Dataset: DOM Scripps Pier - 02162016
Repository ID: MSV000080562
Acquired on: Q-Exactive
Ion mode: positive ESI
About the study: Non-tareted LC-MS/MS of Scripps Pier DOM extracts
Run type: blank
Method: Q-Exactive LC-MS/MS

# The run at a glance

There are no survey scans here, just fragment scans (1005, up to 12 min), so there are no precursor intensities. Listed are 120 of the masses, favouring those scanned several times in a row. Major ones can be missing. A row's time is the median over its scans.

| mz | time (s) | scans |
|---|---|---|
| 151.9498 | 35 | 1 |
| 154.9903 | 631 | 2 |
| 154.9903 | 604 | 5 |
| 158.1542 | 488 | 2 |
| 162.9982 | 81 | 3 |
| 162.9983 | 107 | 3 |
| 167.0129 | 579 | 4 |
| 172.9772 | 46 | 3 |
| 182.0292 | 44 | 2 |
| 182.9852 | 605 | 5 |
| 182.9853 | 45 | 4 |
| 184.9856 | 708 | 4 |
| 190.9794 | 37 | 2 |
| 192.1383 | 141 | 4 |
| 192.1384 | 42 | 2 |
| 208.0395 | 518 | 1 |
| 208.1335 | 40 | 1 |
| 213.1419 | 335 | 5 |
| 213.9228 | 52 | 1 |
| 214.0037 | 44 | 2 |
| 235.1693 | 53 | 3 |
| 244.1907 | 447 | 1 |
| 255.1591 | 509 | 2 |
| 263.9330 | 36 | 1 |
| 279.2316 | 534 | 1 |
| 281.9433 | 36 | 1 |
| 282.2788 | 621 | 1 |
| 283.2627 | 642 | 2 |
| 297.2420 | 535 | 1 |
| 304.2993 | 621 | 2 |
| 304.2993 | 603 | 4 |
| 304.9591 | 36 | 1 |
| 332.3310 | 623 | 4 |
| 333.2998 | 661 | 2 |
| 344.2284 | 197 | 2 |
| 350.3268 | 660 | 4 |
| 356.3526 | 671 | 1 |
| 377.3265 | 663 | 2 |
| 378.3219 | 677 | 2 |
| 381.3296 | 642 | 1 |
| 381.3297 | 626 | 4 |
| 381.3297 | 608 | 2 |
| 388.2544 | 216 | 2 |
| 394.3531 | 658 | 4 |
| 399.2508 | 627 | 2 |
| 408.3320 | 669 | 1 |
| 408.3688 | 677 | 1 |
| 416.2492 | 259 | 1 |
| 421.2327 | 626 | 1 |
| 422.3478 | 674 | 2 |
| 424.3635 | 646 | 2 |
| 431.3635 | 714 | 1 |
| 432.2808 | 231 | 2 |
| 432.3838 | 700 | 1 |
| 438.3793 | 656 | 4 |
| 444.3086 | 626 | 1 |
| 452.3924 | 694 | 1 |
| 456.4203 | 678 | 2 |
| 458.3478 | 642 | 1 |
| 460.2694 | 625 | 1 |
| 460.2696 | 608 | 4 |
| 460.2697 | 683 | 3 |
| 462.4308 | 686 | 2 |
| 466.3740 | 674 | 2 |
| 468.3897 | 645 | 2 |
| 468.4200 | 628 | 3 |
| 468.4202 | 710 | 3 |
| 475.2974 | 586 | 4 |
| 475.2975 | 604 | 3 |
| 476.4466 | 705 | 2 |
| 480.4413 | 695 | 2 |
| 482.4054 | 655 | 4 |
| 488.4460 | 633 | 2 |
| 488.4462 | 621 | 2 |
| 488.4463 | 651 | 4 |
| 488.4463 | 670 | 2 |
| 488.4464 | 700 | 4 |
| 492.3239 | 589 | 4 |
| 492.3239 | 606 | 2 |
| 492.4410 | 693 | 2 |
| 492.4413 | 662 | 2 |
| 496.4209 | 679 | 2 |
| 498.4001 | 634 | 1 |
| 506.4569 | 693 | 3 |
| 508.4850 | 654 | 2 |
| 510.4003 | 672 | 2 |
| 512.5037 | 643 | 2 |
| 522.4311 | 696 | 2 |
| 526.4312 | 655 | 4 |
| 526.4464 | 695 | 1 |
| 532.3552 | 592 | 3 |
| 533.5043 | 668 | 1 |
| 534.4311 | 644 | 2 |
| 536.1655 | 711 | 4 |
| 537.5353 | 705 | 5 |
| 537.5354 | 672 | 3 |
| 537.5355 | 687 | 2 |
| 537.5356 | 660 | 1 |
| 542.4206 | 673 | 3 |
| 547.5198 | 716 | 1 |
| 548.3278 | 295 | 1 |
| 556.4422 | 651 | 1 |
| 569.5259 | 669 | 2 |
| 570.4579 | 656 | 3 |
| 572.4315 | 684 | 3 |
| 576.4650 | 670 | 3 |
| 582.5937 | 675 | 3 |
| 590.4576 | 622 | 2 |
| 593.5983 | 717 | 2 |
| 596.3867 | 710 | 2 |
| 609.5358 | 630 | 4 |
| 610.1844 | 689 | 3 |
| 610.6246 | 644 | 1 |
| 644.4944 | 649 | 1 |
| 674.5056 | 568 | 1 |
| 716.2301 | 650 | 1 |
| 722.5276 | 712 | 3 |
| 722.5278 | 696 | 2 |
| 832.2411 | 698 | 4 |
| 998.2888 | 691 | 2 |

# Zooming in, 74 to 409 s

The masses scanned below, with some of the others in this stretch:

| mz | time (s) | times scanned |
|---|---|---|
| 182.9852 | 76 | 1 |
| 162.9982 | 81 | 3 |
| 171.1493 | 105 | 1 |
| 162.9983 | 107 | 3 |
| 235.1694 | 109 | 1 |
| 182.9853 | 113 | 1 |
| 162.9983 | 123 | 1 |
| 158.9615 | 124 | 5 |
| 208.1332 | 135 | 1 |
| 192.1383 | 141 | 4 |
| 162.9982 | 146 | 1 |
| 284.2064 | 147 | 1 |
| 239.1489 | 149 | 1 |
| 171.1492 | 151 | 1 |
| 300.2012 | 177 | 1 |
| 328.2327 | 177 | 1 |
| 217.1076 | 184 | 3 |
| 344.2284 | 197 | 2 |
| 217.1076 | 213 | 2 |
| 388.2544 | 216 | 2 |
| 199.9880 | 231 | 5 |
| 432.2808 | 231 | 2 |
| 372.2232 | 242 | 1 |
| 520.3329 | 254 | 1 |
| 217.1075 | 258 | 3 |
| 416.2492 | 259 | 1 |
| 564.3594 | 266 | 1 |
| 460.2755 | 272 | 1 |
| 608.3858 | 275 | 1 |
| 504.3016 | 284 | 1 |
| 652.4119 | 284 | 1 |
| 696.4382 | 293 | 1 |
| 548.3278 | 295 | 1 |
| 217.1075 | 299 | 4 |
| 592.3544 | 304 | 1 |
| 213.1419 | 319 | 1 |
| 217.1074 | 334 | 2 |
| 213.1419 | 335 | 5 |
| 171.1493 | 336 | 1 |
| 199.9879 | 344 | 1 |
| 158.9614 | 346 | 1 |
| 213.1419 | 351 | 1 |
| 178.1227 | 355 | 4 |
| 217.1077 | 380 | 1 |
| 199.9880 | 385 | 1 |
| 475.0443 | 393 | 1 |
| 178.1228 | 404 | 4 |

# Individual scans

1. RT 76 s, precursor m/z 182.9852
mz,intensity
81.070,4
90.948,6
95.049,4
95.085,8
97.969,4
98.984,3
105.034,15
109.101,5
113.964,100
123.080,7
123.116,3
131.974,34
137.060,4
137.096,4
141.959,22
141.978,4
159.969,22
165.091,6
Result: Unknown.

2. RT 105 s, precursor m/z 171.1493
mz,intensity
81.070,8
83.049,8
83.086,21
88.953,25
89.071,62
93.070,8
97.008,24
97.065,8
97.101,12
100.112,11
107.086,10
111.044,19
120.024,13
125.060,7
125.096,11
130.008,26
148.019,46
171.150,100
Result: Likely formula C9H18N2O ([M+H]+, ion C9H19N2O+). Confidence 0.83.
Fragment ions:
m/z 81.070 C6H9+ loss of C3H10N2O
m/z 83.049 C5H7O+ loss of C4H12N2
m/z 83.086 C6H11+ loss of C3H8N2O
m/z 89.071 C3H9N2O+ loss of C6H10
m/z 93.070 C7H9+
m/z 97.065 C6H9O+ loss of C3H10N2
m/z 97.101 C7H13+ loss of C2H6N2O
m/z 100.112 C6H14N+ loss of C3H5NO
m/z 107.086 C8H11+
m/z 125.096 C8H13O+ loss of CH6N2
m/z 171.150 C9H19N2O+ precursor

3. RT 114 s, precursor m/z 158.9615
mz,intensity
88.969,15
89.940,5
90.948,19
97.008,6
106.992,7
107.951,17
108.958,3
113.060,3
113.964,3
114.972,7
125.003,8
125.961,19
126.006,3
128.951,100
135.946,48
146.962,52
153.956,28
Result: Reads as salt cluster ion. Confidence 0.80.

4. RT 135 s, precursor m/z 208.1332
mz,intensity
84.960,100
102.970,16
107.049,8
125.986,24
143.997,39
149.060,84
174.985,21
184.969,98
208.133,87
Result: Tentative composition C12H18NO2+. Some main peaks are unassigned, so the spectrum may be mixed.

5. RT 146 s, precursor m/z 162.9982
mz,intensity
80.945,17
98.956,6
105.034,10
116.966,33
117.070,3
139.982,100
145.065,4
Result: Reads as inorganic or metal-containing ion. Confidence 0.80.

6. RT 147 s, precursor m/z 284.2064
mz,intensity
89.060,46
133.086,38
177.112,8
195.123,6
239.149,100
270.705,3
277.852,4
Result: Tentatively 3,6,9,12,15-Pentaoxaheptadecan-1-ol, CCOCCOCCOCCOCCOCCO (C12H26O6, [M+NH4]+). Confidence 0.54.
Fragment ions:
m/z 89.060 C4H9O2+
m/z 133.086 C6H13O3+
m/z 195.123 C8H19O5+ loss of C4H11NO
m/z 239.149 C10H23O6+ loss of C2H7N
Chance of each structure for C12H26O6 [M+NH4]+:
0.54 3,6,9,12,15-Pentaoxaheptadecan-1-ol, CCOCCOCCOCCOCCOCCO
0.46 not listed

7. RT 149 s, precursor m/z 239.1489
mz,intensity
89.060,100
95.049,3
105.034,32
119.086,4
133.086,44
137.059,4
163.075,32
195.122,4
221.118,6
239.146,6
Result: [M+H]+ of C10H22O6, probably pentaethylene glycol, OCCOCCOCCOCCOCCO. Confidence 0.74.
Fragment ions:
m/z 89.060 C4H9O2+
m/z 105.034 C7H5O+
m/z 133.086 C6H13O3+
Chance of each structure for C10H22O6 [M+H]+:
0.74 pentaethylene glycol, OCCOCCOCCOCCOCCO
0.26 not listed

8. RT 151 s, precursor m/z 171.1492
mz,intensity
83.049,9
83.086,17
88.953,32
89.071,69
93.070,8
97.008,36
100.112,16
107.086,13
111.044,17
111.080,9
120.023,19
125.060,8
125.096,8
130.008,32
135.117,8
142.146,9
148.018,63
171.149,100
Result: Tentative composition C9H19N2O+. This spectrum alone may not be enough to confirm it.

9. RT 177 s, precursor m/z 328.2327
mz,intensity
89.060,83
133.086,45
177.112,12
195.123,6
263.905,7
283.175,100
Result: Tentatively CCOCCOCCOCCOCCOCCOCCO (C14H30O7, [M+NH4]+). Confidence 0.63.
Fragment ions:
m/z 89.060 C4H9O2+
m/z 133.086 C6H13O3+
m/z 177.112 C8H17O4+
m/z 195.123 C8H19O5+
m/z 283.175 C12H27O7+ loss of C2H7N
Chance of each structure for C14H30O7 [M+NH4]+:
0.63 CCOCCOCCOCCOCCOCCOCCO
0.37 not listed

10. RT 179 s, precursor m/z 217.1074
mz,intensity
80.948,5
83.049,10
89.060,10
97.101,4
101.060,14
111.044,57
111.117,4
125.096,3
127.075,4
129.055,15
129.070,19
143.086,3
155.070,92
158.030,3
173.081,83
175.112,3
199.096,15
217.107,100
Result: Tentatively Lactone G (AA-DEG), O=C1CCCCC(=O)OCCOCCO1 (C10H16O5, [M+H]+). Confidence 0.61.
Fragment ions:
m/z 83.049 C5H7O+
m/z 89.060 C4H9O2+
m/z 97.101 C7H13+
m/z 101.060 C5H9O2+
m/z 111.044 C6H7O2+
m/z 111.117 C8H15+
m/z 127.075 C7H11O2+ loss of C3H6O3
m/z 129.055 C6H9O3+ loss of C4H8O2
m/z 155.070 C8H11O3+ loss of C2H6O2
m/z 173.081 C8H13O4+ loss of C2H4O
m/z 199.096 C10H15O4+ loss of H2O
m/z 217.107 C10H17O5+ precursor
Chance of each structure for C10H16O5 [M+H]+:
0.61 Lactone G (AA-DEG), O=C1CCCCC(=O)OCCOCCO1
0.39 not listed

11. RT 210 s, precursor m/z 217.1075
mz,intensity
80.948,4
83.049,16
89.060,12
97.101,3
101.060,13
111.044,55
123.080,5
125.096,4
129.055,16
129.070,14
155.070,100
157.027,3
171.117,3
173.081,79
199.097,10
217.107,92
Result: Tentatively Lactone G (AA-DEG), O=C1CCCCC(=O)OCCOCCO1 (C10H16O5, [M+H]+). Confidence 0.61.
Fragment ions:
m/z 83.049 C5H7O+
m/z 89.060 C4H9O2+
m/z 101.060 C5H9O2+
m/z 111.044 C6H7O2+
m/z 123.080 C8H11O+ loss of C2H6O4
m/z 129.055 C6H9O3+ loss of C4H8O2
m/z 155.070 C8H11O3+ loss of C2H6O2
m/z 173.081 C8H13O4+ loss of C2H4O
m/z 199.097 C10H15O4+ loss of H2O
m/z 217.107 C10H17O5+ precursor
Chance of each structure for C10H16O5 [M+H]+:
0.61 Lactone G (AA-DEG), O=C1CCCCC(=O)OCCOCCO1
0.39 not listed

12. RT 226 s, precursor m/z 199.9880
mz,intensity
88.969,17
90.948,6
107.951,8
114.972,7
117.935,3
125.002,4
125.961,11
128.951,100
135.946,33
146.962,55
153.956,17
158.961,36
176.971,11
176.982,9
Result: Reads as inorganic or metal-containing ion. Confidence 0.80.

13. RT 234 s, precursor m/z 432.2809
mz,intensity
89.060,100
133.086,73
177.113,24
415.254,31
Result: [M+NH4]+ of C18H38O10, probably Nonaethylene glycol, OCCOCCOCCOCCOCCOCCOCCOCCOCCO. Confidence 0.88.
Fragment ions:
m/z 89.060 C4H9O2+
m/z 133.086 C6H13O3+
m/z 177.113 C8H17O4+
m/z 415.254 C18H39O10+ loss of NH3
Chance of each structure for C18H38O10 [M+NH4]+:
0.88 Nonaethylene glycol, OCCOCCOCCOCCOCCOCCOCCOCCOCCO
0.12 not listed

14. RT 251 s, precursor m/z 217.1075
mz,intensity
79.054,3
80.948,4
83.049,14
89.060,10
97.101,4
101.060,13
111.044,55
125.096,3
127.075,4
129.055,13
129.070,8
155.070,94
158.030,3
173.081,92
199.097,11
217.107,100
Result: Tentatively Lactone G (AA-DEG), O=C1CCCCC(=O)OCCOCCO1 (C10H16O5, [M+H]+). Confidence 0.61.
Fragment ions:
m/z 83.049 C5H7O+
m/z 89.060 C4H9O2+
m/z 97.101 C7H13+
m/z 101.060 C5H9O2+
m/z 111.044 C6H7O2+
m/z 127.075 C7H11O2+ loss of C3H6O3
m/z 129.055 C6H9O3+ loss of C4H8O2
m/z 155.070 C8H11O3+ loss of C2H6O2
m/z 173.081 C8H13O4+ loss of C2H4O
m/z 199.097 C10H15O4+ loss of H2O
m/z 217.107 C10H17O5+ precursor
Chance of each structure for C10H16O5 [M+H]+:
0.61 Lactone G (AA-DEG), O=C1CCCCC(=O)OCCOCCO1
0.39 not listed

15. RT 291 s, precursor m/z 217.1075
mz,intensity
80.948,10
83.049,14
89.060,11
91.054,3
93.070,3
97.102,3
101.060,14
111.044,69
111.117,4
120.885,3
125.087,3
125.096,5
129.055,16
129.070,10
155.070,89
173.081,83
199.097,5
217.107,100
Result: Tentatively Lactone G (AA-DEG), O=C1CCCCC(=O)OCCOCCO1 (C10H16O5, [M+H]+). Confidence 0.61.
Fragment ions:
m/z 83.049 C5H7O+
m/z 89.060 C4H9O2+
m/z 101.060 C5H9O2+
m/z 111.044 C6H7O2+
m/z 111.117 C8H15+
m/z 125.096 C8H13O+ loss of C2H4O4
m/z 129.055 C6H9O3+ loss of C4H8O2
m/z 155.070 C8H11O3+ loss of C2H6O2
m/z 173.081 C8H13O4+ loss of C2H4O
m/z 199.097 C10H15O4+ loss of H2O
m/z 217.107 C10H17O5+ precursor
Chance of each structure for C10H16O5 [M+H]+:
0.61 Lactone G (AA-DEG), O=C1CCCCC(=O)OCCOCCO1
0.39 not listed

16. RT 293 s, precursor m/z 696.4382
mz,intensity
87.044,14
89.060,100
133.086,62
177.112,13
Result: [M+NH4]+ of C30H62O16, probably HO-PEG15-OH, OCCOCCOCCOCCOCCOCCOCCOCCOCCOCCOCCOCCOCCOCCOCCO. Confidence 0.89.
Fragment ions:
m/z 87.044 C4H7O2+
m/z 89.060 C4H9O2+
m/z 133.086 C6H13O3+
m/z 177.112 C8H17O4+
Chance of each structure for C30H62O16 [M+NH4]+:
0.89 HO-PEG15-OH, OCCOCCOCCOCCOCCOCCOCCOCCOCCOCCOCCOCCOCCOCCOCCO
0.11 not listed

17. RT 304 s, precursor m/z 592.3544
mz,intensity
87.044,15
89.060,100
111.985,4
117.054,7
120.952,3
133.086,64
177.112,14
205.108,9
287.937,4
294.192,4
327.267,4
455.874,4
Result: Likely formula C25H50O14 ([M+NH4]+, ion C25H54NO14+). Confidence 0.84.
Fragment ions:
m/z 87.044 C4H7O2+
m/z 89.060 C4H9O2+
m/z 117.054 C5H9O3+
m/z 133.086 C6H13O3+
m/z 177.112 C8H17O4+
m/z 205.108 C9H17O5+
Chance of each structure for C25H50O14 [M+NH4]+:
0.13 O=C(O)CCOCCOCCOCCOCCOCCOCCOCCOCCOCCOCCOCCO
0.12 O=COCCOCCOCCOCCOCCOCCOCCOCCOCCOCCOCCOCCO (in silico)
0.09 COC(=O)COCCOCCOCCOCCOCCOCCOCCOCCOCCOCCOCCO
0.66 not listed

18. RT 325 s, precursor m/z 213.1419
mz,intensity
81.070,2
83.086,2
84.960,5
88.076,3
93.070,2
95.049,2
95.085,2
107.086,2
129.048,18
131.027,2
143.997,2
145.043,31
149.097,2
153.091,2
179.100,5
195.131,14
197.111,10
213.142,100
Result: Precursor loses H2O to 195.131. Fragments with one fitting formula: 107.086 C8H11+, 95.085 C7H11+, 93.070 C7H9+, 83.086 C6H11+, 81.070 C6H9+.

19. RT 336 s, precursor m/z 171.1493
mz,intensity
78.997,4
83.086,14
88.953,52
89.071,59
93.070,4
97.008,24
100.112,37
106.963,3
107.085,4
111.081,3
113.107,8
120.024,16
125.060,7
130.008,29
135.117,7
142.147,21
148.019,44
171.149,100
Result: Tentative composition C9H19N2O+. This scan alone may not settle the call.

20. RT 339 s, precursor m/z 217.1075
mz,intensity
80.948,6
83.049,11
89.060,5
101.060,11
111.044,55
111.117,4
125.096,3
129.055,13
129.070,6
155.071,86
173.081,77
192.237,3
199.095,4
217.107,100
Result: Tentatively Lactone G (AA-DEG), O=C1CCCCC(=O)OCCOCCO1 (C10H16O5, [M+H]+). Confidence 0.61.
Fragment ions:
m/z 83.049 C5H7O+
m/z 89.060 C4H9O2+
m/z 101.060 C5H9O2+
m/z 111.044 C6H7O2+
m/z 111.117 C8H15+
m/z 129.055 C6H9O3+ loss of C4H8O2
m/z 155.071 C8H11O3+ loss of C2H6O2
m/z 173.081 C8H13O4+ loss of C2H4O
m/z 217.107 C10H17O5+ precursor
Chance of each structure for C10H16O5 [M+H]+:
0.61 Lactone G (AA-DEG), O=C1CCCCC(=O)OCCOCCO1
0.39 not listed

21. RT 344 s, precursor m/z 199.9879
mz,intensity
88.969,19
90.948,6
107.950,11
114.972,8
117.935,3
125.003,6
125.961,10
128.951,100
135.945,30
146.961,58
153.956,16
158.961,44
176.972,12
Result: Reads as inorganic or metal-containing ion. Confidence 0.80.

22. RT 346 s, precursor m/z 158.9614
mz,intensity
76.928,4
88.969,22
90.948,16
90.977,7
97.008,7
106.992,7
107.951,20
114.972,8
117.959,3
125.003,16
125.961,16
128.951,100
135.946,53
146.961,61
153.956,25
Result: Reads as salt cluster ion. Confidence 0.80.

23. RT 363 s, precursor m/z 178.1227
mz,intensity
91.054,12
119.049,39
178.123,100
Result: Ion formula C11H16NO+; adduct and structure open. Confidence 1.00.
Fragment ions:
m/z 91.054 C7H7+ loss of C4H9NO
m/z 119.049 C8H7O+ loss of C3H9N
m/z 178.123 C11H16NO+ precursor
Chance of each structure for C11H16NO [M]+:
0.28 trimethyl(phenacyl)azanium, C[N+](C)(C)CC(=O)c1ccccc1
0.18 (2-formylphenyl)methyl-trimethylazanium, C[N+](C)(C)Cc1ccccc1C=O
0.13 [(E)-2-(4-hydroxyphenyl)ethenyl]-trimethylazanium, C[N+](C)(C)C=Cc1ccc(O)cc1
0.05 trimethyl-(4-methylbenzoyl)azanium, Cc1ccc(C(=O)[N+](C)(C)C)cc1
0.36 not listed

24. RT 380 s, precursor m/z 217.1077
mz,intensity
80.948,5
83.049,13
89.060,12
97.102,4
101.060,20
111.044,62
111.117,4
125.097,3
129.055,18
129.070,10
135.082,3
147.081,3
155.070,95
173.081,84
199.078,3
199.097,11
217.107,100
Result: Tentatively Lactone G (AA-DEG), O=C1CCCCC(=O)OCCOCCO1 (C10H16O5, [M+H]+). Confidence 0.61.
Fragment ions:
m/z 83.049 C5H7O+
m/z 89.060 C4H9O2+
m/z 97.102 C7H13+
m/z 101.060 C5H9O2+
m/z 111.044 C6H7O2+
m/z 111.117 C8H15+
m/z 129.055 C6H9O3+ loss of C4H8O2
m/z 155.070 C8H11O3+ loss of C2H6O2
m/z 173.081 C8H13O4+ loss of C2H4O
m/z 199.097 C10H15O4+ loss of H2O
m/z 217.107 C10H17O5+ precursor
Chance of each structure for C10H16O5 [M+H]+:
0.61 Lactone G (AA-DEG), O=C1CCCCC(=O)OCCOCCO1
0.39 not listed

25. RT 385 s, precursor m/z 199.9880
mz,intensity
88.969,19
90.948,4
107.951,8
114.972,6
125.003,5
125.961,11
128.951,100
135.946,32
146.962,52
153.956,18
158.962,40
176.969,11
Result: Reads as inorganic or metal-containing ion. Confidence 0.80.

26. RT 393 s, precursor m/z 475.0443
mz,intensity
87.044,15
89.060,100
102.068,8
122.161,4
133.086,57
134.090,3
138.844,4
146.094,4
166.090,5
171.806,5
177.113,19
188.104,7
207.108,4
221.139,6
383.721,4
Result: Fragments with one fitting formula: 89.060 C4H9O2+, 87.044 C4H7O2+.

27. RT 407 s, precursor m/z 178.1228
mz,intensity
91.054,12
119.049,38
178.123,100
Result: Ion formula C11H16NO+; adduct and structure open. Confidence 1.00.
Fragment ions:
m/z 91.054 C7H7+ loss of C4H9NO
m/z 119.049 C8H7O+ loss of C3H9N
m/z 178.123 C11H16NO+ precursor
Chance of each structure for C11H16NO [M]+:
0.28 trimethyl(phenacyl)azanium, C[N+](C)(C)CC(=O)c1ccccc1
0.18 (2-formylphenyl)methyl-trimethylazanium, C[N+](C)(C)Cc1ccccc1C=O
0.13 [(E)-2-(4-hydroxyphenyl)ethenyl]-trimethylazanium, C[N+](C)(C)C=Cc1ccc(O)cc1
0.05 trimethyl-(4-methylbenzoyl)azanium, Cc1ccc(C(=O)[N+](C)(C)C)cc1
0.36 not listed

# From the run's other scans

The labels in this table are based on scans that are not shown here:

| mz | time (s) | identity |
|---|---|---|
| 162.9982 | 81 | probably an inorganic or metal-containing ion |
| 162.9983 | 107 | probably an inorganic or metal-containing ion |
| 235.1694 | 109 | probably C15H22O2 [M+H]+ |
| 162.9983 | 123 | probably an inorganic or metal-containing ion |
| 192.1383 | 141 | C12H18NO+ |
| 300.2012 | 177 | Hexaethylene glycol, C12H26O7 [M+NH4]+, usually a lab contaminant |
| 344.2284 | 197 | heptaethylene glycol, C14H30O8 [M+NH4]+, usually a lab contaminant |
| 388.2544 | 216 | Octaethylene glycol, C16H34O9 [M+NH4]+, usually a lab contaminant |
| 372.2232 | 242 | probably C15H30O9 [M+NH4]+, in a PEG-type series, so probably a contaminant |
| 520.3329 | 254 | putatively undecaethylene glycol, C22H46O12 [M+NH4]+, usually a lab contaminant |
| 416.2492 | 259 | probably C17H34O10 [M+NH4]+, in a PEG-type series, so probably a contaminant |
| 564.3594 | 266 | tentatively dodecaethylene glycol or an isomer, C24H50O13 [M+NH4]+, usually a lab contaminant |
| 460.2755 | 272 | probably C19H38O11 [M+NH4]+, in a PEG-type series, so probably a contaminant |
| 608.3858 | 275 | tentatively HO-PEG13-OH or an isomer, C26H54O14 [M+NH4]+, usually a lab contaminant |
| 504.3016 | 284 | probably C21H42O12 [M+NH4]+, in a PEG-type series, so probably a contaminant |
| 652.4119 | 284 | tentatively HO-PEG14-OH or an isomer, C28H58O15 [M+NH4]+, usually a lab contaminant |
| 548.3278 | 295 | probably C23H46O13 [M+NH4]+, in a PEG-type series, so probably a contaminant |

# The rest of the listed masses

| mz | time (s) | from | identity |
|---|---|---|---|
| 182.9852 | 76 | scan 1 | not assigned |
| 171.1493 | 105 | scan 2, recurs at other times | probably C9H18N2O [M+H]+ (perhaps background, or a peak's tail) |
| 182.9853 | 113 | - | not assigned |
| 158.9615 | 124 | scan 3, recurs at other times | probably a salt cluster ion (perhaps background, or a peak's tail) |
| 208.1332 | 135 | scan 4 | tentatively C12H18NO2+ (the spectrum may be mixed) |
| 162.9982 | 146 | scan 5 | probably an inorganic or metal-containing ion |
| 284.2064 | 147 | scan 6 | tentatively 3,6,9,12,15-Pentaoxaheptadecan-1-ol, C12H26O6 [M+NH4]+, usually a lab contaminant |
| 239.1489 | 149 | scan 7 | likely pentaethylene glycol, C10H22O6 [M+H]+, usually a lab contaminant |
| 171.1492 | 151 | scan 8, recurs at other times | tentatively C9H19N2O+ (perhaps background, or a peak's tail) |
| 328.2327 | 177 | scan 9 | tentatively CCOCCOCCOCCOCCOCCOCCO, C14H30O7 [M+NH4]+, usually a lab contaminant |
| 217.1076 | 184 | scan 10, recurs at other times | tentatively Lactone G (AA-DEG), C10H16O5 [M+H]+, usually a lab contaminant (perhaps background, or a peak's tail) |
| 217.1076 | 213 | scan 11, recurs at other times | tentatively Lactone G (AA-DEG), C10H16O5 [M+H]+, usually a lab contaminant (perhaps background, or a peak's tail) |
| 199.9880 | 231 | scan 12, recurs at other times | probably an inorganic or metal-containing ion (perhaps background, or a peak's tail) |
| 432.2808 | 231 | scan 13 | likely Nonaethylene glycol, C18H38O10 [M+NH4]+, usually a lab contaminant |
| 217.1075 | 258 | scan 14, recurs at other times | tentatively Lactone G (AA-DEG), C10H16O5 [M+H]+, usually a lab contaminant (perhaps background, or a peak's tail) |
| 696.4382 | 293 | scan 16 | likely HO-PEG15-OH, C30H62O16 [M+NH4]+, usually a lab contaminant |
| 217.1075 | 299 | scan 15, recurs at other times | tentatively Lactone G (AA-DEG), C10H16O5 [M+H]+, usually a lab contaminant (perhaps background, or a peak's tail) |
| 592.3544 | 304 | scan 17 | probably C25H50O14 [M+NH4]+, in a PEG-type series, so probably a contaminant |
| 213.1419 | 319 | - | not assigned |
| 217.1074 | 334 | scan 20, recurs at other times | tentatively Lactone G (AA-DEG), C10H16O5 [M+H]+, usually a lab contaminant (perhaps background, or a peak's tail) |
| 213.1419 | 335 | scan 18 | not assigned |
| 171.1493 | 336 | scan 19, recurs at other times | tentatively C9H19N2O+ (perhaps background, or a peak's tail) |
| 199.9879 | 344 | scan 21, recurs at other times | probably an inorganic or metal-containing ion (perhaps background, or a peak's tail) |
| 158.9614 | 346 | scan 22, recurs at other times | probably a salt cluster ion (perhaps background, or a peak's tail) |
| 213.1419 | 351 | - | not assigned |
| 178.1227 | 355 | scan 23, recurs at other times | C11H16NO+ (perhaps background, or a peak's tail) |
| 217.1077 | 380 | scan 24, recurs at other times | tentatively Lactone G (AA-DEG), C10H16O5 [M+H]+, usually a lab contaminant (perhaps background, or a peak's tail) |
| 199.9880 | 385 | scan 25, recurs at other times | probably an inorganic or metal-containing ion (perhaps background, or a peak's tail) |
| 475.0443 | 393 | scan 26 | not assigned |
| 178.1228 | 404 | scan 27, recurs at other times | C11H16NO+ (perhaps background, or a peak's tail) |